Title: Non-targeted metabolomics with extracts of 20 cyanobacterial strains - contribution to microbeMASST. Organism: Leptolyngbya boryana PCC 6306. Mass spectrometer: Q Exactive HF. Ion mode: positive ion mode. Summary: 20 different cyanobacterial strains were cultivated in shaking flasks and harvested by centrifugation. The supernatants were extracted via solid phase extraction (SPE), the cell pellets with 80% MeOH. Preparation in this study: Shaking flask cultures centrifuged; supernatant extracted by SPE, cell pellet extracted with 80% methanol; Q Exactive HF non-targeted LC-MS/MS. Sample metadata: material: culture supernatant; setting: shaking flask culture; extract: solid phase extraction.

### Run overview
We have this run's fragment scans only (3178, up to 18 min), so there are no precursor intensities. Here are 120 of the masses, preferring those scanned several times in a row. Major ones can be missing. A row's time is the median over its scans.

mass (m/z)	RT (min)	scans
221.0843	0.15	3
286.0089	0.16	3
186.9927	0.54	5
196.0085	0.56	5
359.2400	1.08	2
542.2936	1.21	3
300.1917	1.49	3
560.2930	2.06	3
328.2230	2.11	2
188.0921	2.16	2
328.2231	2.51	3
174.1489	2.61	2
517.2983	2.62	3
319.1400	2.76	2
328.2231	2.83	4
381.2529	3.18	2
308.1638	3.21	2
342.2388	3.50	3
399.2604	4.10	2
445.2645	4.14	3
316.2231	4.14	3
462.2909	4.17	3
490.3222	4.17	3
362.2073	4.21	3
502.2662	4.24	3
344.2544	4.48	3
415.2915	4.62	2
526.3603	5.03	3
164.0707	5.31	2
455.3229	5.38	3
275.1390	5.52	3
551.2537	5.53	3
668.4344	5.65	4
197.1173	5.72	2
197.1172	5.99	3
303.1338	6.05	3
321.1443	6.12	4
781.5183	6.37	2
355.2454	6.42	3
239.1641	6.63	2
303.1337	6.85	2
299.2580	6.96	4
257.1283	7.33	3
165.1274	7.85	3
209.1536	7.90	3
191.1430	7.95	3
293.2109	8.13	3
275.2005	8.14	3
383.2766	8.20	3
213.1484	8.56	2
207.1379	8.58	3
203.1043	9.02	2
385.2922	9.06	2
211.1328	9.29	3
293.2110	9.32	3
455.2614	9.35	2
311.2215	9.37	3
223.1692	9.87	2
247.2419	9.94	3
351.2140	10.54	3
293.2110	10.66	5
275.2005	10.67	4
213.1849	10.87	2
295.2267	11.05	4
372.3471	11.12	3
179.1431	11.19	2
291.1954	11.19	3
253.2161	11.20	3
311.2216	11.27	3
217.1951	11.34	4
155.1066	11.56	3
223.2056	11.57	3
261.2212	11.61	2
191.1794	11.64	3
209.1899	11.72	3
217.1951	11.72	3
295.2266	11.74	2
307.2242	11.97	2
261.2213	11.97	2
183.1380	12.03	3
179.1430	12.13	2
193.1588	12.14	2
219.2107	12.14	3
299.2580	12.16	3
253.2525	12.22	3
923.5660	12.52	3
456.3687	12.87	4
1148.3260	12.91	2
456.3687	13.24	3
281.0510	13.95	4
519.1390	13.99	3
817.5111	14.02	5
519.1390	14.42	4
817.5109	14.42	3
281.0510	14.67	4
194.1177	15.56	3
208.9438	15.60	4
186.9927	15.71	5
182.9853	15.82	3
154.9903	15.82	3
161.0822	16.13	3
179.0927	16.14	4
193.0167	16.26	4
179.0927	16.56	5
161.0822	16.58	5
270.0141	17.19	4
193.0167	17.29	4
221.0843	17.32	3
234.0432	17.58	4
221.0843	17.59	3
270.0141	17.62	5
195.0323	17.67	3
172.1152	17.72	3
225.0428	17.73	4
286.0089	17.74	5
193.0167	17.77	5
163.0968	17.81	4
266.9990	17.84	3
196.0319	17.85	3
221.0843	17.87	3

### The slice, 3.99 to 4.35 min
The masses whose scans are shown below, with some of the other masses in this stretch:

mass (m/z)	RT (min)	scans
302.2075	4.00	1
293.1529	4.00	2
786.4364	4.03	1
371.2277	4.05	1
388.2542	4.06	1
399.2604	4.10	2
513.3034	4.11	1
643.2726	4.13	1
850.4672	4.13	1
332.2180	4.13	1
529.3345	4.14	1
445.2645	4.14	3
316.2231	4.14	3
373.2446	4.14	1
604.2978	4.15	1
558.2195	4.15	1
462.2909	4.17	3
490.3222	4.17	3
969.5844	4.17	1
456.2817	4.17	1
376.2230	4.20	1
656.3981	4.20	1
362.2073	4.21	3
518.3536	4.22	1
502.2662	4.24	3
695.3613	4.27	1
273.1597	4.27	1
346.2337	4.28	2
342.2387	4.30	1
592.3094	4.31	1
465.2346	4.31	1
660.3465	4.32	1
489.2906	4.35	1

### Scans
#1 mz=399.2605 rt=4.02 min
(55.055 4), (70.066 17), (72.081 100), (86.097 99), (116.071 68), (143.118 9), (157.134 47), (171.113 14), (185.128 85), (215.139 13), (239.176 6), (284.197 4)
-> C19H35N4O5+; most likely C19H34N4O5 as [M+H]+. No structure assigned.
Annotated peaks: 55.055: C4H7+ | 70.066: C4H8N+ | 72.081: C4H10N+ | 86.097: C5H12N+ | 116.071: C5H10NO2+ | 143.118: C7H15N2O+ | 157.134: C8H17N2O+ | 171.113: C8H15N2O2+ | 185.128: C9H17N2O2+ | 239.176: C13H23N2O2+ | 284.197: C14H26N3O3+
Chance of each structure for C19H34N4O5 [M+H]+: CCC(C)C(N)C(=O)NC(C)C(=O)NC(C(=O)N1CCCC1C(=O)O)C(C)C 0.05 | CC(C)CC(NC(=O)C(C)N)C(=O)NC(C(=O)N1CCCC1C(=O)O)C(C)C (in silico) 0.03 | CCC(C)C(NC(=O)C(C)N)C(=O)NC(C(=O)N1CCCC1C(=O)O)C(C)C (in silico) 0.03 | not listed 0.89

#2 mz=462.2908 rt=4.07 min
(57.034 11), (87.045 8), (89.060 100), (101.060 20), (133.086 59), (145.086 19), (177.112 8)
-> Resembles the [M+NH4]+ spectrum of undecaethylene glycol (OCCOCCOCCOCCOCCOCCOCCOCCOCCOCCOCCO, m/z 520.3328); the precursor differs by -C3H6O. 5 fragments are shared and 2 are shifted. That gives C19H40O11 ([M+NH4]+). The link is tentative.
Annotated peaks: 87.045: C4H7O2+ | 89.060: C4H9O2+ | 133.086: C6H13O3+ | 177.112: C8H17O4+

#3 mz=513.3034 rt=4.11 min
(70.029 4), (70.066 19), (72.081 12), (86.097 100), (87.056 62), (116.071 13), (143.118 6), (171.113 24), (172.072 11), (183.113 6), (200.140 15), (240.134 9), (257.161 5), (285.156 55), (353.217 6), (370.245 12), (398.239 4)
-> C23H41N6O7+; most likely C23H40N6O7 as [M+H]+. No structure assigned.
Annotated peaks: 70.029: C3H4NO+ | 70.066: C4H8N+ | 72.081: C4H10N+ | 86.097: C5H12N+ | 87.056: C3H7N2O+ | 116.071: C5H10NO2+ | 143.118: C7H15N2O+ | 171.113: C8H15N2O2+ | 172.072: C6H10N3O3+ | 183.113: C9H15N2O2+ | 200.140: C9H18N3O2+ | 240.134: C11H18N3O3+ | 257.161: C11H21N4O3+ | 285.156: C12H21N4O4+ | 370.245: C17H32N5O4+

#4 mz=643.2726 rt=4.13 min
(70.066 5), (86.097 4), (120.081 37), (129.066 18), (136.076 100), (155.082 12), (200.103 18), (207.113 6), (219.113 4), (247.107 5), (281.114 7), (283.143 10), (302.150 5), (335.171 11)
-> Ion formula C30H39N6O10+; adduct and structure open.
Annotated peaks: 70.066: C4H8N+ | 86.097: C5H12N+ | 120.081: C8H10N+ | 129.066: C5H9N2O2+ | 136.076: C8H10NO+ | 155.082: C7H11N2O2+ | 200.103: C8H14N3O3+ | 207.113: C11H15N2O2+ | 219.113: C12H15N2O2+ | 281.114: C13H17N2O5+ | 335.171: C15H27O8+

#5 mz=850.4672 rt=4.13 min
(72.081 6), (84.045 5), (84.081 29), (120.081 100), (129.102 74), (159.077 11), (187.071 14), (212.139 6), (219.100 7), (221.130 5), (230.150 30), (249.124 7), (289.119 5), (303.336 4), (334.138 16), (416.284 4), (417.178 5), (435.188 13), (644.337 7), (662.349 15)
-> Fragments with one fitting formula: 159.077 C6H11N2O3+, 129.102 C6H13N2O+, 120.081 C8H10N+, 84.081 C5H10N+, 72.081 C4H10N+.

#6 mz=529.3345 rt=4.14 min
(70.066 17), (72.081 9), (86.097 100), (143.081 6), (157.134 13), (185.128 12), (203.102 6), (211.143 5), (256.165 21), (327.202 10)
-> Best ion formula, uncertain: C24H45N6O7+. This spectrum alone may not be enough to confirm it.
Annotated peaks: 70.066: C4H8N+ | 72.081: C4H10N+ | 86.097: C5H12N+ | 143.081: C6H11N2O2+ | 157.134: C8H17N2O+ | 185.128: C9H17N2O2+ | 256.165: C12H22N3O3+

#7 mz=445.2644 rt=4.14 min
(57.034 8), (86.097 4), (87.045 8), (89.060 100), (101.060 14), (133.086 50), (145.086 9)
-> Elutes with scan 2, and the two masses fit one molecule, C19H40O11, as [M+NH4]+ there and [M+H]+ here. The ion is then C19H41O11+.
Annotated peaks: 57.034: C3H5O+ | 87.045: C4H7O2+ | 89.060: C4H9O2+ | 101.060: C5H9O2+ | 133.086: C6H13O3+ | 145.086: C7H13O3+

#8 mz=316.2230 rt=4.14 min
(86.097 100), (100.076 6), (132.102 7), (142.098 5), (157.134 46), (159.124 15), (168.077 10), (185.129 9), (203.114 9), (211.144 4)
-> C15H30N3O4+; most likely C15H29N3O4 as [M+H]+. No structure assigned.
Annotated peaks: 86.097: C5H12N+ | 100.076: C5H10NO+ | 132.102: C6H14NO2+ | 142.098: C6H12N3O+ | 157.134: C8H17N2O+ | 168.077: C7H10N3O2+ | 185.129: C9H17N2O2+ | 211.144: C11H19N2O2+
Chance of each structure for C15H29N3O4 [M+H]+: Leu-Ala-Leu, CC(C)CC(N)C(=O)NC(C)C(=O)NC(CC(C)C)C(=O)O 0.13 | not listed 0.87

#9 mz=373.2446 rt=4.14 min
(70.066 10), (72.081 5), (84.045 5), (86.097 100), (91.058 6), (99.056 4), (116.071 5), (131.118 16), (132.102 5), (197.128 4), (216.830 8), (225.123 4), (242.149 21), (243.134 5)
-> Tentatively Gln-Leu-Ile, CCC(C)C(NC(=O)C(CC(C)C)NC(=O)C(N)CCC(N)=O)C(=O)O or a related isomer (C17H32N4O5, [M+H]+).
Annotated peaks: 70.066: C4H8N+ | 72.081: C4H10N+ | 84.045: C4H6NO+ | 86.097: C5H12N+ | 99.056: C4H7N2O+ | 116.071: C5H10NO2+ | 131.118: C6H15N2O+ | 132.102: C6H14NO2+ | 225.123: C11H17N2O3+ | 243.134: C11H19N2O4+

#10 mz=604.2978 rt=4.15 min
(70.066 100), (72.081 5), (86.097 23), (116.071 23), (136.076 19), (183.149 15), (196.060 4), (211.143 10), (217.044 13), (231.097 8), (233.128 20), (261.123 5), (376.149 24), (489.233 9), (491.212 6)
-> Best ion formula, uncertain: C29H42N5O9+.
Annotated peaks: 70.066: C4H8N+ | 72.081: C4H10N+ | 86.097: C5H12N+ | 116.071: C5H10NO2+ | 136.076: C8H10NO+ | 183.149: C10H19N2O+ | 211.143: C9H17N5O+• | 233.128: C13H17N2O2+ | 376.149: C15H24N2O9+•

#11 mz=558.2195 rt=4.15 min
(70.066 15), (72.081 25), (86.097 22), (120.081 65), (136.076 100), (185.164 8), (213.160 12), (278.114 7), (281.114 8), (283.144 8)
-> C26H32N5O9+; most likely C26H31N5O9 as [M+H]+. No structure assigned.
Annotated peaks: 70.066: C4H8N+ | 72.081: C4H10N+ | 86.097: C5H12N+ | 120.081: C8H10N+ | 136.076: C8H10NO+ | 213.160: C11H21N2O2+ | 278.114: C13H16N3O4+ | 281.114: C13H17N2O5+

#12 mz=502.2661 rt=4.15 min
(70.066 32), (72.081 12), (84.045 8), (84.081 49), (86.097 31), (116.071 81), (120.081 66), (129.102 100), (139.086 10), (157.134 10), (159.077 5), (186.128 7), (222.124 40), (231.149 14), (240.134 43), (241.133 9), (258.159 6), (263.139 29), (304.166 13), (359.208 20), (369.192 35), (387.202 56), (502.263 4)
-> C25H36N5O6+; most likely C25H35N5O6 as [M+H]+. No structure assigned.
Annotated peaks: 70.066: C4H8N+ | 72.081: C4H10N+ | 84.045: C4H6NO+ | 84.081: C5H10N+ | 86.097: C5H12N+ | 116.071: C5H10NO2+ | 120.081: C8H10N+ | 129.102: C6H13N2O+ | 139.086: C5H9N5+• | 157.134: C8H17N2O+ | 159.077: C6H11N2O3+ | 186.128: C13H16N+ | 222.124: C11H16N3O2+ | 231.149: C14H19N2O+ | 240.134: C11H18N3O3+ | 263.139: C12H17N5O2+• | 304.166: C16H22N3O3+ | 359.208: C19H27N4O3+ | 502.263: C25H36N5O6+ (precursor)
Chance of each structure for C25H35N5O6 [M+H]+: NCCCCC(NC(=O)C1CCC(=O)N1)C(=O)NC(Cc1ccccc1)C(=O)N1CCCC1C(=O)O (in silico) 0.20 | not listed 0.80

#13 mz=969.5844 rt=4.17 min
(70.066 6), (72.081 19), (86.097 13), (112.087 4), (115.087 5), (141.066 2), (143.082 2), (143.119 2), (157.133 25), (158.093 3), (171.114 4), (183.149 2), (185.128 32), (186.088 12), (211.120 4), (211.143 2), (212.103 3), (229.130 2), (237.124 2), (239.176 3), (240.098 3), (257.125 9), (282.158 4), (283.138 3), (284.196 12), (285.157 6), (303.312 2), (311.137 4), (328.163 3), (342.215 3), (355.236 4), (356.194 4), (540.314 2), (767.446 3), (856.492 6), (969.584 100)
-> Fragments with one fitting formula: 171.114 C8H15N2O2+, 158.093 C6H12N3O2+, 143.119 C7H15N2O+, 141.066 C6H9N2O2+, 115.087 C5H11N2O+, 112.087 C5H10N3+, 86.097 C5H12N+, 72.081 C4H10N+, 70.066 C4H8N+.

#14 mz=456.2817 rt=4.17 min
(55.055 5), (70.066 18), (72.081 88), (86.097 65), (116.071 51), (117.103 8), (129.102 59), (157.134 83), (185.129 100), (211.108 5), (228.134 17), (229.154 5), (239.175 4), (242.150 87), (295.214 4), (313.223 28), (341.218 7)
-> Best ion formula, uncertain: C21H38N5O6+. This spectrum alone may not be enough to confirm it.
Annotated peaks: 55.055: C4H7+ | 70.066: C4H8N+ | 72.081: C4H10N+ | 86.097: C5H12N+ | 116.071: C5H10NO2+ | 117.103: C5H13N2O+ | 129.102: C6H13N2O+ | 157.134: C8H17N2O+ | 185.129: C9H17N2O2+ | 211.108: C10H15N2O3+ | 228.134: C10H18N3O3+ | 239.175: C13H23N2O2+ | 242.150: C11H20N3O3+ | 295.214: C15H27N4O2+

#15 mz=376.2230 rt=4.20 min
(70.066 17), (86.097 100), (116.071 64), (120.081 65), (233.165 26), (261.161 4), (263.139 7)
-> Tentatively Leu-Phe-Pro, CC(C)CC(N)C(=O)NC(Cc1ccccc1)C(=O)N1CCCC1C(=O)O or a related isomer (C20H29N3O4, [M+H]+). Class: Carboxylic acids and derivatives.
Annotated peaks: 70.066: C4H8N+ | 86.097: C5H12N+ | 116.071: C5H10NO2+ | 120.081: C8H10N+ | 233.165: C14H21N2O+ | 261.161: C15H21N2O2+ | 263.139: C14H19N2O3+
Chance of each structure for C20H29N3O4 [M+H]+: Leu-Phe-Pro, CC(C)CC(N)C(=O)NC(Cc1ccccc1)C(=O)N1CCCC1C(=O)O 0.25 | Ile-Phe-Pro, CCC(C)C(N)C(=O)NC(Cc1ccccc1)C(=O)N1CCCC1C(=O)O 0.09 | Phe-Leu-Pro, CC(C)CC(NC(=O)C(N)Cc1ccccc1)C(=O)N1CCCC1C(=O)O 0.04 | Phe-Ile-Pro, CCC(C)C(NC(=O)C(N)Cc1ccccc1)C(=O)N1CCCC1C(=O)O 0.04 | not listed 0.58

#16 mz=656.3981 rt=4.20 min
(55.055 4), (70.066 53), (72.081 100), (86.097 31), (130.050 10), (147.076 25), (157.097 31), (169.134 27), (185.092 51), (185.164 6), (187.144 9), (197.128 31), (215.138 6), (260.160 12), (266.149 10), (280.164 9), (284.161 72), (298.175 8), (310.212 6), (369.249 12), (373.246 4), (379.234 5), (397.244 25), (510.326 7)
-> Fragments with one fitting formula: 169.134 C9H17N2O+, 147.076 C5H11N2O3+, 130.050 C5H8NO3+, 86.097 C5H12N+, 72.081 C4H10N+, 70.066 C4H8N+.

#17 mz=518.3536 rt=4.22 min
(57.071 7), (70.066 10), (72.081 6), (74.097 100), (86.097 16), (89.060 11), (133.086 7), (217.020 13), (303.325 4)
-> Fragments with one fitting formula: 133.086 C6H13O3+, 89.060 C4H9O2+, 86.097 C5H12N+, 74.097 C4H12N+, 72.081 C4H10N+, 70.066 C4H8N+.

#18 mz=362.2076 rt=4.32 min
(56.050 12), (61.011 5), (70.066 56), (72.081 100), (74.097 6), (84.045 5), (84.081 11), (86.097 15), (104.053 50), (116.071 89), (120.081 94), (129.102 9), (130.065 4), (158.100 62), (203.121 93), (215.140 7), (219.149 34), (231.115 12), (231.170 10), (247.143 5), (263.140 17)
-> Tentatively Val-Phe-Pro, CC(C)C(N)C(=O)NC(Cc1ccccc1)C(=O)N1CCCC1C(=O)O or a related isomer (C19H27N3O4, [M+H]+).
Annotated peaks: 56.050: C3H6N+ | 70.066: C4H8N+ | 72.081: C4H10N+ | 74.097: C4H12N+ | 84.045: C4H6NO+ | 84.081: C5H10N+ | 86.097: C5H12N+ | 116.071: C5H10NO2+ | 120.081: C8H10N+ | 129.102: C6H13N2O+ | 130.065: C9H8N+ | 215.140: C10H19N2O3+ | 219.149: C13H19N2O+ | 263.140: C14H19N2O3+

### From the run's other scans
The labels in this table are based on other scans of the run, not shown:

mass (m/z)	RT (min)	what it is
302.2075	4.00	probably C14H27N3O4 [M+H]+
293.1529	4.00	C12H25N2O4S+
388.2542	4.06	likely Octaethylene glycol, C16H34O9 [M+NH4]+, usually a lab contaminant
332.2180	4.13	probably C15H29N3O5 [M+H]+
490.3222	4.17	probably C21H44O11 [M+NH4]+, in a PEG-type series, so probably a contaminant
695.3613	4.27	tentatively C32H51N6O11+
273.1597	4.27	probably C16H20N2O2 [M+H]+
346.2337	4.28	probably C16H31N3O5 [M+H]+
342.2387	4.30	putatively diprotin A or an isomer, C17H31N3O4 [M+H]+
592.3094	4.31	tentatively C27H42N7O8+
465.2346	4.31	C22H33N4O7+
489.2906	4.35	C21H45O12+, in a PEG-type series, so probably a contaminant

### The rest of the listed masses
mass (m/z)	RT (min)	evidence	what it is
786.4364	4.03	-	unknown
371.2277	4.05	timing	probably [M+H]+ of the molecule that gives 388.2542 (likely Octaethylene glycol), usually a lab contaminant
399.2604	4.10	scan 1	probably C19H34N4O5 [M+H]+
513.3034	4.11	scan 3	probably C23H40N6O7 [M+H]+
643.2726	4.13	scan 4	C30H39N6O10+
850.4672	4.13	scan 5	unknown
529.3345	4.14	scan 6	tentatively C24H45N6O7+
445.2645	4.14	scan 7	probably C19H40O11 [M+H]+, in a PEG-type series, so probably a contaminant
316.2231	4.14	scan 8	probably C15H29N3O4 [M+H]+
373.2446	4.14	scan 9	tentatively Gln-Leu-Ile or an isomer, C17H32N4O5 [M+H]+
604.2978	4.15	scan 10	tentatively C29H42N5O9+
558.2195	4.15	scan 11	probably C26H31N5O9 [M+H]+
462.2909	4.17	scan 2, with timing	probably [M+NH4]+ of the molecule that gives 445.2645 (C19H40O11), in a PEG-type series, so probably a contaminant
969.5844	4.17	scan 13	unknown
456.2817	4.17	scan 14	tentatively C21H38N5O6+
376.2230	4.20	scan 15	tentatively Leu-Phe-Pro or an isomer, C20H29N3O4 [M+H]+
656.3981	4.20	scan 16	unknown
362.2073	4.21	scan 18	tentatively Val-Phe-Pro or an isomer, C19H27N3O4 [M+H]+
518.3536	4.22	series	probably an ethoxylated polymer, one of a series with steps of C2H4O
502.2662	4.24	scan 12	probably C25H35N5O6 [M+H]+
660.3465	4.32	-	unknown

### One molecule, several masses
- At 4.06 min, 2 masses probably come from one molecule, likely Octaethylene glycol (C16H34O9), usually a lab contaminant: 388.2542 [M+NH4]+ and 371.2277 [M+H]+.
- At 4.14 min, 2 masses probably come from one molecule, C19H40O11, in a PEG-type series, so probably a contaminant: 445.2645 [M+H]+ and 462.2909 [M+NH4]+.